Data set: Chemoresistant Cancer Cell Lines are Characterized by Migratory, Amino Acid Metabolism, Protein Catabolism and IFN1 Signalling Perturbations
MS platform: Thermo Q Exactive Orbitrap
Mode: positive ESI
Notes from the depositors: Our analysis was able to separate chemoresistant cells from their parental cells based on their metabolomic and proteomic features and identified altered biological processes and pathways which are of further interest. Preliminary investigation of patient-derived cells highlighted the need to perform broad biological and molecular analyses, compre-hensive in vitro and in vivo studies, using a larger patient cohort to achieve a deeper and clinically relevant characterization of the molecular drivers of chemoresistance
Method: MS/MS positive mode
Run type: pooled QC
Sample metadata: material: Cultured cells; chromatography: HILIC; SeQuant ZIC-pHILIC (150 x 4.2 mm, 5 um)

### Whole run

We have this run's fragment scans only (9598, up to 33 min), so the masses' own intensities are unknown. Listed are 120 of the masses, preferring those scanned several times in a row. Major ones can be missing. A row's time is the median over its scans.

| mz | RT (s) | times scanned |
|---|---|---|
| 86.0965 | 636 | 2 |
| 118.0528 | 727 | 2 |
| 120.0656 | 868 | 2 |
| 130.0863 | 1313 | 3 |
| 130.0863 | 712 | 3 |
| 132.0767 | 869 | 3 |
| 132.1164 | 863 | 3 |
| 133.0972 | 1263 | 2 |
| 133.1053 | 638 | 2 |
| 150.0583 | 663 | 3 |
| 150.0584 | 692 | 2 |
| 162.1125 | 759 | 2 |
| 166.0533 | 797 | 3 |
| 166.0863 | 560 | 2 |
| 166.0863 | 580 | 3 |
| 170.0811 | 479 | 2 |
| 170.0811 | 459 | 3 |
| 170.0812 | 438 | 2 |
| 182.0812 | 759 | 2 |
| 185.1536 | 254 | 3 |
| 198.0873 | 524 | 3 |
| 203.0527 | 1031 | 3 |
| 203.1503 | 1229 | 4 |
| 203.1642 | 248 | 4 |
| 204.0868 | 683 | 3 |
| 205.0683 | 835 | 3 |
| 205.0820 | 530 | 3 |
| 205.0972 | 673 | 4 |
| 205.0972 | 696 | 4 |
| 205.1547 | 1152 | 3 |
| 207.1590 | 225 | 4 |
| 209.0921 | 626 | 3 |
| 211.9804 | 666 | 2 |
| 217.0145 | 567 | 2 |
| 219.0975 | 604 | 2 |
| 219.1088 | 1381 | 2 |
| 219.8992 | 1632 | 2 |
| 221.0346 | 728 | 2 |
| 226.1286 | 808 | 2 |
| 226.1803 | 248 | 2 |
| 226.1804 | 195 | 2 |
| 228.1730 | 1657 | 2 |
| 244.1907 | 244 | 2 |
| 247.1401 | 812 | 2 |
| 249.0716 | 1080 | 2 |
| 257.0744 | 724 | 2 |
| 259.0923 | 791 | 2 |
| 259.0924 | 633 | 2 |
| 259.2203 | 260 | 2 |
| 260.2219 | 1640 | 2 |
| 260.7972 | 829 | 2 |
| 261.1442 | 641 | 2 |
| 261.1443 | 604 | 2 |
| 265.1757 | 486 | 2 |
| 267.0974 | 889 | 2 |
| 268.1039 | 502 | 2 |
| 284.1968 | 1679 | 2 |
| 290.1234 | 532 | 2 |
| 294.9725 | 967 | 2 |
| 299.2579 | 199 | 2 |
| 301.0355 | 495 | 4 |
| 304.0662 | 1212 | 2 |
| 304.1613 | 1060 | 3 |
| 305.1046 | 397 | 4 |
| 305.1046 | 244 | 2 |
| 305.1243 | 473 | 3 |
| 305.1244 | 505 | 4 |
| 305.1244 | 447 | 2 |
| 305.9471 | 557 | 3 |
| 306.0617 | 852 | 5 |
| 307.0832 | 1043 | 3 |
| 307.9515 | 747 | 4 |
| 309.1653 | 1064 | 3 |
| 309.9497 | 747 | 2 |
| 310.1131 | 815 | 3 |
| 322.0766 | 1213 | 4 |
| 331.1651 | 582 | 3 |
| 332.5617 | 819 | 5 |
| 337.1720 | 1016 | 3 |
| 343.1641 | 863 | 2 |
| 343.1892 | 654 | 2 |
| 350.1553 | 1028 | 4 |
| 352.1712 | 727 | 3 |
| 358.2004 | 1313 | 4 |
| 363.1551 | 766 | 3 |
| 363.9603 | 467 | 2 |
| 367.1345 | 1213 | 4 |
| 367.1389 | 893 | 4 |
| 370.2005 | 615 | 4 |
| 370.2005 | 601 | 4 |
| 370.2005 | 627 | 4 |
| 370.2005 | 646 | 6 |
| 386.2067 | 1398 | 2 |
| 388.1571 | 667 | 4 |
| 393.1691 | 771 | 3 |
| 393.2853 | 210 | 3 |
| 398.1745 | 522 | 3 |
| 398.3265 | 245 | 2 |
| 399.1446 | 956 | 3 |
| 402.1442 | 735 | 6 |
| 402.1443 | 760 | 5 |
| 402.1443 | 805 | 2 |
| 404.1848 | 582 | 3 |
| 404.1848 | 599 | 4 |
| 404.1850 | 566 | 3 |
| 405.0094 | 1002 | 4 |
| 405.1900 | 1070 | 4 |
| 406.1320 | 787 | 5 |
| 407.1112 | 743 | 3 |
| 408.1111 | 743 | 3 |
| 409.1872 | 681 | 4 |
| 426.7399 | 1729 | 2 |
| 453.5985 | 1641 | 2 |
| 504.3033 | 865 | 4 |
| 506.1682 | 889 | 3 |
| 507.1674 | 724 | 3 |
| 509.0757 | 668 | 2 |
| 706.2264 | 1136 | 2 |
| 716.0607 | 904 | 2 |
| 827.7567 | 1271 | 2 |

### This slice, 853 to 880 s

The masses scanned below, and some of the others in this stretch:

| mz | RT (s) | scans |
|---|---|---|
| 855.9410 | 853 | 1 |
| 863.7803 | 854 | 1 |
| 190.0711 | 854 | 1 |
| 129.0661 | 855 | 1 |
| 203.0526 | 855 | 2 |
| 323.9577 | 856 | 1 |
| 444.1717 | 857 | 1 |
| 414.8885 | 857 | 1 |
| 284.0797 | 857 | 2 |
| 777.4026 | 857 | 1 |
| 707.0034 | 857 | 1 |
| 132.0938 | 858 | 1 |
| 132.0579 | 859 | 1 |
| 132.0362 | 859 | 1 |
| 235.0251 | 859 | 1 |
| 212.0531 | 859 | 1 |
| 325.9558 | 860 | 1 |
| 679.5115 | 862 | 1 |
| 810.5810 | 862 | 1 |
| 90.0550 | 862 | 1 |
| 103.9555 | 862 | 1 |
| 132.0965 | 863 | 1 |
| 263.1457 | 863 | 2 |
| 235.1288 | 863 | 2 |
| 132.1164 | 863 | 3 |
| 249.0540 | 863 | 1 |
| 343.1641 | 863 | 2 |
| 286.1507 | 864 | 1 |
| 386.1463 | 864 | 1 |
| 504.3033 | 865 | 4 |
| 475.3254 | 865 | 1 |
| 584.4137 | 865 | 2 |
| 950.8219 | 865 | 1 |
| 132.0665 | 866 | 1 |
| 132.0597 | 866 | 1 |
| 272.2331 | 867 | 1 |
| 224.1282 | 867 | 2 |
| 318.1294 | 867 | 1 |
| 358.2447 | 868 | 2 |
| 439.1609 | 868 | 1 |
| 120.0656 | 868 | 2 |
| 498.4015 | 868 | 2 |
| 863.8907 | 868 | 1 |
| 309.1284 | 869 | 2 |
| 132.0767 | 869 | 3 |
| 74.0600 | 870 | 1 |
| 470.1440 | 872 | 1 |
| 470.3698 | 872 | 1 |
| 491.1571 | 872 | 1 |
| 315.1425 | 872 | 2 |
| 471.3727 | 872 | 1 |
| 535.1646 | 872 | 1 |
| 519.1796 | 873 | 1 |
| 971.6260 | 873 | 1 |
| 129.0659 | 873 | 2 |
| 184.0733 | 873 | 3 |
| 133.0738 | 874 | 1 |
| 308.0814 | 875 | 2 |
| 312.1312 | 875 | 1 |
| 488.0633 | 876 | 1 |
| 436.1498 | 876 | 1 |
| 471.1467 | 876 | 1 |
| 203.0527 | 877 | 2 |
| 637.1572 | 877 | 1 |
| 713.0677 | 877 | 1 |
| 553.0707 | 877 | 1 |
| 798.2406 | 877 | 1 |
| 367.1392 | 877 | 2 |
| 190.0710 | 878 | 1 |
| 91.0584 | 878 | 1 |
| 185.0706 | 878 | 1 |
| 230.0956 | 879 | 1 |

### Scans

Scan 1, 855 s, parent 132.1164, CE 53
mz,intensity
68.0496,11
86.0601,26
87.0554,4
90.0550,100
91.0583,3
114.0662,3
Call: Unassigned. The spectrum may be mixed.

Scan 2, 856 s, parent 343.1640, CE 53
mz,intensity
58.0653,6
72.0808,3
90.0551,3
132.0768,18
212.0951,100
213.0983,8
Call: Small ions: 58.0653 C3H8N+. The spectrum may be mixed.

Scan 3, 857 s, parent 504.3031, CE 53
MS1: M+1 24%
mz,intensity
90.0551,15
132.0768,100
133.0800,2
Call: Small ions: 90.0551 C3H8NO2+.

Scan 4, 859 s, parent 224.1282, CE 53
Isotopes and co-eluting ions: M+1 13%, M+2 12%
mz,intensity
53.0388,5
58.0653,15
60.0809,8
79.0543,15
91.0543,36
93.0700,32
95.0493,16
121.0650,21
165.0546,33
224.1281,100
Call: Ion formula C12H18NO3+; adduct and structure open.
Candidates for C12H18NO3 [M]+, with the chance of each:
- tyrosine betaine, C[N+](C)(C)C(Cc1ccc(O)cc1)C(=O)O (0.10)
- C[N+](C)(C)CC(OC(=O)O)c1ccccc1 (in silico) (0.05)
- something else (0.85)
Peaks:
- m/z 224.1281 C12H18NO3+ precursor
- m/z 165.0546 C9H9O3+
- m/z 121.0650 C8H9O+
- m/z 95.0493 C6H7O+
- m/z 93.0700 C7H9+
- m/z 91.0543 C7H7+
- m/z 79.0543 C6H7+
- m/z 60.0809 C3H10N+
- m/z 58.0653 C3H8N+
- m/z 53.0388 C4H5+

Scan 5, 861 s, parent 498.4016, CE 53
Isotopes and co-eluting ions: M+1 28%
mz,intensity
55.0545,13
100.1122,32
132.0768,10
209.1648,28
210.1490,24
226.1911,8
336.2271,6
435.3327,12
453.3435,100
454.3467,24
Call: Mass differences fit C2H7N to 453.3435. Small ions: 100.1122 C6H14N+, 55.0545 C4H7+.

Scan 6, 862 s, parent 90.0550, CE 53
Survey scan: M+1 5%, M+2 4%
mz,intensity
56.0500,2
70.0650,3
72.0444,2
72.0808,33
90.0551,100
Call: Ion formula C3H8NO2+; adduct and structure open. May be an in-source fragment.

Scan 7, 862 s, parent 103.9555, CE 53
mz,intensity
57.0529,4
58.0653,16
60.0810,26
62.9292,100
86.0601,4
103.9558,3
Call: Not annotated.

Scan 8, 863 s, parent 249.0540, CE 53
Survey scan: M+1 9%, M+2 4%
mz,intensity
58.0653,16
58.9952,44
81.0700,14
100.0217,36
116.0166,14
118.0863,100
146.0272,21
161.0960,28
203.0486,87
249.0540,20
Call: Likely formula C8H12N2O5S ([M+H]+, ion C8H13N2O5S+). Class: Carboxylic acids and derivatives.
Candidates for C8H12N2O5S [M+H]+, with the chance of each:
- CC1(C(=O)O)NC(C(=O)NCC(=O)O)CS1 (in silico) (0.11)
- O=C(O)CNC(=O)C1CSCC(C(=O)O)N1 (in silico) (0.08)
- something else (0.81)
Peaks:
- m/z 249.0540 C8H13N2O5S+ precursor
- m/z 203.0486 C7H11N2O3S+
- m/z 146.0272 C5H8NO2S+
- m/z 118.0863 C5H12NO2+
- m/z 116.0166 C4H6NOS+
- m/z 100.0217 C4H6NS+
- m/z 81.0700 C6H9+
- m/z 58.9952 C2H3S+
- m/z 58.0653 C3H8N+

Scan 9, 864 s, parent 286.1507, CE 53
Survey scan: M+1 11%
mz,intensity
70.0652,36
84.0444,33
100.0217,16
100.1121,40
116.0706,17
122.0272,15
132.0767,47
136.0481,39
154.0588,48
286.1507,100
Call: Best ion formula, uncertain: C11H20N5O4+. This spectrum alone may not be enough to confirm it.
Candidates for C11H19N5O4 [M+H]+, with the chance of each:
- NC(N)=NCCCC(NC(=O)C1CCC(=O)N1)C(=O)O (0.13)
- something else (0.87)
Peaks:
- m/z 286.1507 C11H20N5O4+ precursor
- m/z 132.0767 C4H10N3O2+
- m/z 116.0706 C5H10NO2+
- m/z 100.1121 C6H14N+
- m/z 84.0444 C4H6NO+
- m/z 70.0652 C4H8N+

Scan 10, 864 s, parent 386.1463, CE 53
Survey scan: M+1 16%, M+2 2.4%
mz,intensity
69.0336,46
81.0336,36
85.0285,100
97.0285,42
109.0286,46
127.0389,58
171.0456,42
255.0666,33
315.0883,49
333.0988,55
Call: Small ions: 127.0389 C6H7O3+, 109.0286 C6H5O2+, 97.0285 C5H5O2+, 85.0285 C4H5O2+, 81.0336 C5H5O+, 69.0336 C4H5O+.

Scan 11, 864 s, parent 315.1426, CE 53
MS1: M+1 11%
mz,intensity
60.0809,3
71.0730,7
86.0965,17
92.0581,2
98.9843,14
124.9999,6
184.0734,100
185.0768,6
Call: Ranked ion formulas (unconfirmed): C14H20N4NaO3+ 0.18. Small ions: 86.0965 C5H12N+.

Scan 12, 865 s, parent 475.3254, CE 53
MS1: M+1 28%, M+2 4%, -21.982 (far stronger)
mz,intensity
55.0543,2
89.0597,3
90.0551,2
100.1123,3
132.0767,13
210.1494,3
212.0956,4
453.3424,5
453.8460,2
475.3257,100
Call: Small ions: 100.1123 C6H14N+, 90.0551 C3H8NO2+, 89.0597 C4H9O2+, 55.0543 C4H7+.

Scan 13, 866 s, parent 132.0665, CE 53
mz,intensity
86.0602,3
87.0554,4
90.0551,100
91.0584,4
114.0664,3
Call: Mass differences fit C2H2O to 90.0551. Small ions: 90.0551 C3H8NO2+. The spectrum may be mixed.

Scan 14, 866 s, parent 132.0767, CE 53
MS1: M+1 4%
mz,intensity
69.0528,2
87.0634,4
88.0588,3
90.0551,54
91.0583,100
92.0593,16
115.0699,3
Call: Ion formula C4H10N3O2+; adduct and structure open. Some main peaks are unassigned, so the spectrum may be mixed.

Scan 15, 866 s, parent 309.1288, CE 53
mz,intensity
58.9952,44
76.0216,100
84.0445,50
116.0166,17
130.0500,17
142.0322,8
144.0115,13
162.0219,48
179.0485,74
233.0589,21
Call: Ion formula C11H21N2O8+; adduct and structure open. This scan alone may not settle the call. Some main peaks are unassigned, so the spectrum may be mixed. The spectrum may be mixed.

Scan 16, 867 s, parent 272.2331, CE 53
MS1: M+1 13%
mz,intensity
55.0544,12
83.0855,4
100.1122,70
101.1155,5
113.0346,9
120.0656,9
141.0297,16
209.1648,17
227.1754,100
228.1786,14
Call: Ranked ion formulas (unconfirmed): C14H30N3O2+ 0.45. Mass differences fit C2H7N to 227.1754. Small ions: 100.1122 C6H14N+, 55.0544 C4H7+.

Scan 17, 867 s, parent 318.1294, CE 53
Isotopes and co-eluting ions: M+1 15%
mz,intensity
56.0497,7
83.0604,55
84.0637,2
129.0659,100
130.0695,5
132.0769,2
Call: C12H20N3O7+ fits the precursor's mass; [M+H]+ of C12H19N3O7. Structure not assigned.
Peaks:
- m/z 129.0659 C5H9N2O2+
- m/z 83.0604 C4H7N2+
- m/z 56.0497 C3H6N+

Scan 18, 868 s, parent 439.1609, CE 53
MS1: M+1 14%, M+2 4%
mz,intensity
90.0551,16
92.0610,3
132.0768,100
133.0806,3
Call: Ranked ion formulas (unconfirmed): C22H23N4O6+ 0.51. If right, neutral C22H22N4O6, [M+H]+. Under C22H23N4O6+: fragments: 132.0768 C4H10N3O2+, 90.0551 C3H8NO2+.

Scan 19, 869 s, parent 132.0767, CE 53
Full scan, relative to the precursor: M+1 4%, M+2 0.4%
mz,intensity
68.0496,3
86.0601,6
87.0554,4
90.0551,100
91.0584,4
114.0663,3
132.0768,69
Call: Ion formula C4H10N3O2+; adduct and structure open. Class: Carboxylic acids and derivatives.
Peaks:
- m/z 132.0768 C4H10N3O2+ precursor
- m/z 90.0551 C3H8NO2+

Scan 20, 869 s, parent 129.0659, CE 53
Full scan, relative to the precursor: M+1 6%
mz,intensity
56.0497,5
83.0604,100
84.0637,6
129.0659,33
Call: Ion formula C5H9N2O2+; adduct and structure open. Class: Carboxylic acids and derivatives.
Peaks:
- m/z 129.0659 C5H9N2O2+ precursor
- m/z 83.0604 C4H7N2+
- m/z 56.0497 C3H6N+

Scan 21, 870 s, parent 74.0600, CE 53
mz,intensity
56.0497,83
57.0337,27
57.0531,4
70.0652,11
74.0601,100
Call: Tentatively Aminoacetone, CC(=O)CN (C3H7NO, [M+H]+). The spectrum may be mixed.
Candidates for C3H7NO [M+H]+, with the chance of each:
- Aminoacetone, CC(=O)CN (0.52)
- something else (0.48)
Peaks:
- m/z 74.0601 C3H8NO+ precursor
- m/z 57.0337 C3H5O+
- m/z 56.0497 C3H6N+

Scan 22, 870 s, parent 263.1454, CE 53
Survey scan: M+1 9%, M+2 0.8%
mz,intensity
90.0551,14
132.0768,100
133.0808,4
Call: Ion formula C8H19N6O4+; adduct and structure open. Class: Carboxylic acids and derivatives.
Peaks:
- m/z 132.0768 C4H10N3O2+
- m/z 90.0551 C3H8NO2+

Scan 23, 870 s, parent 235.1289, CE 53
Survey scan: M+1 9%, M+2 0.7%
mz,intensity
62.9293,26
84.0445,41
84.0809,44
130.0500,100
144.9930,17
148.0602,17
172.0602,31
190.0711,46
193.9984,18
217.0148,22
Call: [M+NH4]+ of C9H15NO5; a weak lead is 2-(butanoylamino)pentanedioic acid, CCCC(=O)NC(CCC(=O)O)C(=O)O or something close to it. Class: Carboxylic acids and derivatives.
Candidates for C9H15NO5 [M+NH4]+, with the chance of each:
- 2-(butanoylamino)pentanedioic acid, CCCC(=O)NC(CCC(=O)O)C(=O)O (0.47)
- something else (0.53)
Peaks:
- m/z 190.0711 C7H12NO5+
- m/z 172.0602 C7H10NO4+
- m/z 148.0602 C5H10NO4+
- m/z 130.0500 C5H8NO3+
- m/z 84.0809 C5H10N+
- m/z 84.0445 C4H6NO+

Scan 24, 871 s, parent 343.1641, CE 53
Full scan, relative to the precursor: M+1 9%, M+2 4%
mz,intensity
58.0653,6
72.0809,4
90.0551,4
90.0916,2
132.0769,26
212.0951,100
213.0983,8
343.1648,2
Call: Small ions: 58.0653 C3H8N+.

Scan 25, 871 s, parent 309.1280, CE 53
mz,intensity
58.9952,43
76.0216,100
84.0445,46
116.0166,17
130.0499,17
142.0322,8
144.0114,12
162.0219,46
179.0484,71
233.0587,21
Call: Small ions: 130.0499 C5H8NO3+, 84.0445 C4H6NO+. The spectrum may be mixed.

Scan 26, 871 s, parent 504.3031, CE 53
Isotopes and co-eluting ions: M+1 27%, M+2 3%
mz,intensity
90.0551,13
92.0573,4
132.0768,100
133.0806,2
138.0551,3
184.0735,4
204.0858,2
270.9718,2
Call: Small ions: 90.0551 C3H8NO2+.

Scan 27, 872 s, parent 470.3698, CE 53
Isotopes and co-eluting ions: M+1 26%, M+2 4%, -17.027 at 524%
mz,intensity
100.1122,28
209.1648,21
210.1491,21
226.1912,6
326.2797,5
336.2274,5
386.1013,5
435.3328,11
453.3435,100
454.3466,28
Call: Best ion formula, uncertain: C24H48N5O4+. This spectrum alone may not be enough to confirm it.
Peaks:
- m/z 453.3435 C24H45N4O4+
- m/z 435.3328 C24H43N4O3+
- m/z 326.2797 C18H36N3O2+
- m/z 226.1912 C12H24N3O+
- m/z 210.1491 C12H20NO2+
- m/z 209.1648 C12H21N2O+
- m/z 100.1122 C6H14N+

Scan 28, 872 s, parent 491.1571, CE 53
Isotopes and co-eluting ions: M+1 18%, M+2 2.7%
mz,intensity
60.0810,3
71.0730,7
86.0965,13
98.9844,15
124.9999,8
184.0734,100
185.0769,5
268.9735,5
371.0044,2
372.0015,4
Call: Ranked ion formulas (unconfirmed): C20H28N4NaO7S+ 0.09. Small ions: 86.0965 C5H12N+.

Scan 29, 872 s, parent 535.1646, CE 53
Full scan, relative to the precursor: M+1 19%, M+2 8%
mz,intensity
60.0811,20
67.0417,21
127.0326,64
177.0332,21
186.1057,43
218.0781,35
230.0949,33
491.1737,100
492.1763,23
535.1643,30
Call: Ranked ion formulas (unconfirmed): C27H27N4O6S+ 0.12. Small ions: 60.0811 C3H10N+.

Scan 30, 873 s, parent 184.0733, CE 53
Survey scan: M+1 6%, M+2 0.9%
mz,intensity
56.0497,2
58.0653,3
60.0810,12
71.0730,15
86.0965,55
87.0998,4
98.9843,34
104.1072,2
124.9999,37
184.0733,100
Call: Ion formula C5H15NO4P+; adduct and structure open.
Peaks:
- m/z 184.0733 C5H15NO4P+ precursor
- m/z 124.9999 C2H6O4P+
- m/z 98.9843 H4O4P+
- m/z 86.0965 C5H12N+
- m/z 60.0810 C3H10N+
- m/z 58.0653 C3H8N+

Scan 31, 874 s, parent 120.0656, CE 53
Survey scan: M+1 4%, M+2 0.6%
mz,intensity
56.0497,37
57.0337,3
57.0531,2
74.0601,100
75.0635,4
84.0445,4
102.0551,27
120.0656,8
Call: Ion formula C4H10NO3+; adduct and structure open. Class: Carboxylic acids and derivatives.
Peaks:
- m/z 120.0656 C4H10NO3+ precursor
- m/z 102.0551 C4H8NO2+
- m/z 74.0601 C3H8NO+
- m/z 56.0497 C3H6N+

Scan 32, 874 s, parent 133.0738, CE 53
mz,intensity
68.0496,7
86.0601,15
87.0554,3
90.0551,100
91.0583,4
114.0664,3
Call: Small ions: 90.0551 C3H8NO2+, 86.0601 C4H8NO+, 68.0496 C4H6N+. The spectrum may be mixed.

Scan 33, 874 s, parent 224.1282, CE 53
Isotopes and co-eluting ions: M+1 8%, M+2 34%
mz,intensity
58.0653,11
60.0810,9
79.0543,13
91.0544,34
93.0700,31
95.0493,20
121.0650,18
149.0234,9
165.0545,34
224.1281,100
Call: Ion formula C12H18NO3+; adduct and structure open.
Candidates for C12H18NO3 [M]+, with the chance of each:
- tyrosine betaine, C[N+](C)(C)C(Cc1ccc(O)cc1)C(=O)O (0.10)
- C[N+](C)(C)CC(OC(=O)O)c1ccccc1 (in silico) (0.05)
- something else (0.85)
Peaks:
- m/z 224.1281 C12H18NO3+ precursor
- m/z 165.0545 C9H9O3+
- m/z 121.0650 C8H9O+
- m/z 95.0493 C6H7O+
- m/z 93.0700 C7H9+
- m/z 91.0544 C7H7+
- m/z 79.0543 C6H7+
- m/z 60.0810 C3H10N+
- m/z 58.0653 C3H8N+

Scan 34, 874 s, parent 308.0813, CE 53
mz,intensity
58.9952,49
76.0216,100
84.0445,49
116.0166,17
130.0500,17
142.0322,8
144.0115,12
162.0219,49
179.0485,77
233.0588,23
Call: Small ions: 130.0500 C5H8NO3+, 84.0445 C4H6NO+. The spectrum may be mixed.

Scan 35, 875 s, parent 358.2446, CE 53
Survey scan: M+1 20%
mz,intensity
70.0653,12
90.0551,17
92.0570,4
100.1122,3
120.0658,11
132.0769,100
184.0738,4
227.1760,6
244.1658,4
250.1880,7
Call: Small ions: 120.0658 C4H10NO3+, 90.0551 C3H8NO2+, 70.0653 C4H8N+.

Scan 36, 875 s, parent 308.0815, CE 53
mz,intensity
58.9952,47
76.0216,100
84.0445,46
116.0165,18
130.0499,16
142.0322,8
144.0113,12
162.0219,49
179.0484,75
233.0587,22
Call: Small ions: 130.0499 C5H8NO3+, 84.0445 C4H6NO+. The spectrum may be mixed.

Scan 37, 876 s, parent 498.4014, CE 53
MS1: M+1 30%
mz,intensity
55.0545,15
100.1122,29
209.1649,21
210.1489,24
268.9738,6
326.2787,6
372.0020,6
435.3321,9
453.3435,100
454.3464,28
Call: Mass differences fit C2H7N to 453.3435. Small ions: 100.1122 C6H14N+, 55.0545 C4H7+.

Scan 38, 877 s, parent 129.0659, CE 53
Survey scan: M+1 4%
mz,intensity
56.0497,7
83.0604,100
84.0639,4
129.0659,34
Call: Ion formula C5H9N2O2+; adduct and structure open. Class: Carboxylic acids and derivatives.
Peaks:
- m/z 129.0659 C5H9N2O2+ precursor
- m/z 83.0604 C4H7N2+
- m/z 56.0497 C3H6N+

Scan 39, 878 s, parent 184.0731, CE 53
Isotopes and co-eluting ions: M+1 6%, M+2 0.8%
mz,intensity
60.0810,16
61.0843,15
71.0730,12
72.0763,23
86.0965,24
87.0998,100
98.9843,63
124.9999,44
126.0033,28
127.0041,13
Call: Ion formula C5H15NO4P+; adduct and structure open. Some main peaks are unassigned, so the spectrum may be mixed.

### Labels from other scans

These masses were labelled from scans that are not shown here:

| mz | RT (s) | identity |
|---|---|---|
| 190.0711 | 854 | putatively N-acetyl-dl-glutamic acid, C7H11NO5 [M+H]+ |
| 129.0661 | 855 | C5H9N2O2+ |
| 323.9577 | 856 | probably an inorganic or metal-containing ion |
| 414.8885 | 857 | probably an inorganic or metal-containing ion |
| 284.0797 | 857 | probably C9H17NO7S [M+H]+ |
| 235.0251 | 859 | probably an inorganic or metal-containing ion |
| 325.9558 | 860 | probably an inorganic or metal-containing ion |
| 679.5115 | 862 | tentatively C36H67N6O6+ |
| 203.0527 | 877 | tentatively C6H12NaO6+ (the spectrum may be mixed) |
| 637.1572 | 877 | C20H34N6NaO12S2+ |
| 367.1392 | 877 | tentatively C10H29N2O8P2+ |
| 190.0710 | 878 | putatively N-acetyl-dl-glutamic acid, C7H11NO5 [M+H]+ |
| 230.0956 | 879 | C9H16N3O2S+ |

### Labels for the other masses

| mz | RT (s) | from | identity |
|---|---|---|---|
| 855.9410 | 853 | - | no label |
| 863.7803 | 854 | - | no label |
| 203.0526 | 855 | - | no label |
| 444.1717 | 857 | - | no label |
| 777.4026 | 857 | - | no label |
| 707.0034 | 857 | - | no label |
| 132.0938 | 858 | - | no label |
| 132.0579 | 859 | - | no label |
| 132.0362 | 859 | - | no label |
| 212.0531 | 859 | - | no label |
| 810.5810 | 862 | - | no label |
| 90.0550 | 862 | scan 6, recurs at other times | probably C3H8NO2+ (perhaps background, or a peak's tail) |
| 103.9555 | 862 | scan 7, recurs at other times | no label (perhaps background, or a peak's tail) |
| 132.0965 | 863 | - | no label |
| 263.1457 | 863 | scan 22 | C8H19N6O4+ |
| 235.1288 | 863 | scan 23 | tentatively 2-(butanoylamino)pentanedioic acid or an isomer, C9H15NO5 [M+NH4]+ |
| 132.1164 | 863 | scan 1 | no label |
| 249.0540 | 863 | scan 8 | probably C8H12N2O5S [M+H]+ |
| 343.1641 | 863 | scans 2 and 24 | no label |
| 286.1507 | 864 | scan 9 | tentatively C11H20N5O4+ |
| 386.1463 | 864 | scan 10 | no label |
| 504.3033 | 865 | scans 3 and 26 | no label |
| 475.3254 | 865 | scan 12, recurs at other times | no label (perhaps background, or a peak's tail) |
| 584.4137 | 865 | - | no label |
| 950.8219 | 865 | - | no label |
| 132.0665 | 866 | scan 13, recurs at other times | no label (perhaps background, or a peak's tail) |
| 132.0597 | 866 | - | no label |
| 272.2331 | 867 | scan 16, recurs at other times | no label (perhaps background, or a peak's tail) |
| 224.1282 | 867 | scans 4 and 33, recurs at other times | C12H18NO3+ (perhaps background, or a peak's tail) |
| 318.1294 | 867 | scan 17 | probably C12H19N3O7 [M+H]+ |
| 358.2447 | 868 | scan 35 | no label |
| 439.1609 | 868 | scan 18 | no label |
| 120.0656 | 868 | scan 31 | C4H10NO3+ |
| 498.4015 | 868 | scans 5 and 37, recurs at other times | no label (perhaps background, or a peak's tail) |
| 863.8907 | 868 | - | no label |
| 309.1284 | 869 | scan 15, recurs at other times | probably C11H21N2O8+ (the spectrum may be mixed) (perhaps background, or a peak's tail) |
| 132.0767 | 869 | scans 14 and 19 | probably C4H10N3O2+ (the spectrum may be mixed) |
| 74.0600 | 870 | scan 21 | tentatively Aminoacetone, C3H7NO [M+H]+ (the spectrum may be mixed) |
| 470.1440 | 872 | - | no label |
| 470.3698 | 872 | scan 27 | tentatively C24H48N5O4+ |
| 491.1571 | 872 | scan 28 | no label |
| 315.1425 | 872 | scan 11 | no label |
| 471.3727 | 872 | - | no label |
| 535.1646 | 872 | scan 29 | no label |
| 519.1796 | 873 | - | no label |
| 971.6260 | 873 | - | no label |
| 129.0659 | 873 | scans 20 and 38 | C5H9N2O2+ |
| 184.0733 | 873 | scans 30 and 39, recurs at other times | C5H15NO4P+ (perhaps background, or a peak's tail) |
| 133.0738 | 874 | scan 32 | no label |
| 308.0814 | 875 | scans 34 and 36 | no label |
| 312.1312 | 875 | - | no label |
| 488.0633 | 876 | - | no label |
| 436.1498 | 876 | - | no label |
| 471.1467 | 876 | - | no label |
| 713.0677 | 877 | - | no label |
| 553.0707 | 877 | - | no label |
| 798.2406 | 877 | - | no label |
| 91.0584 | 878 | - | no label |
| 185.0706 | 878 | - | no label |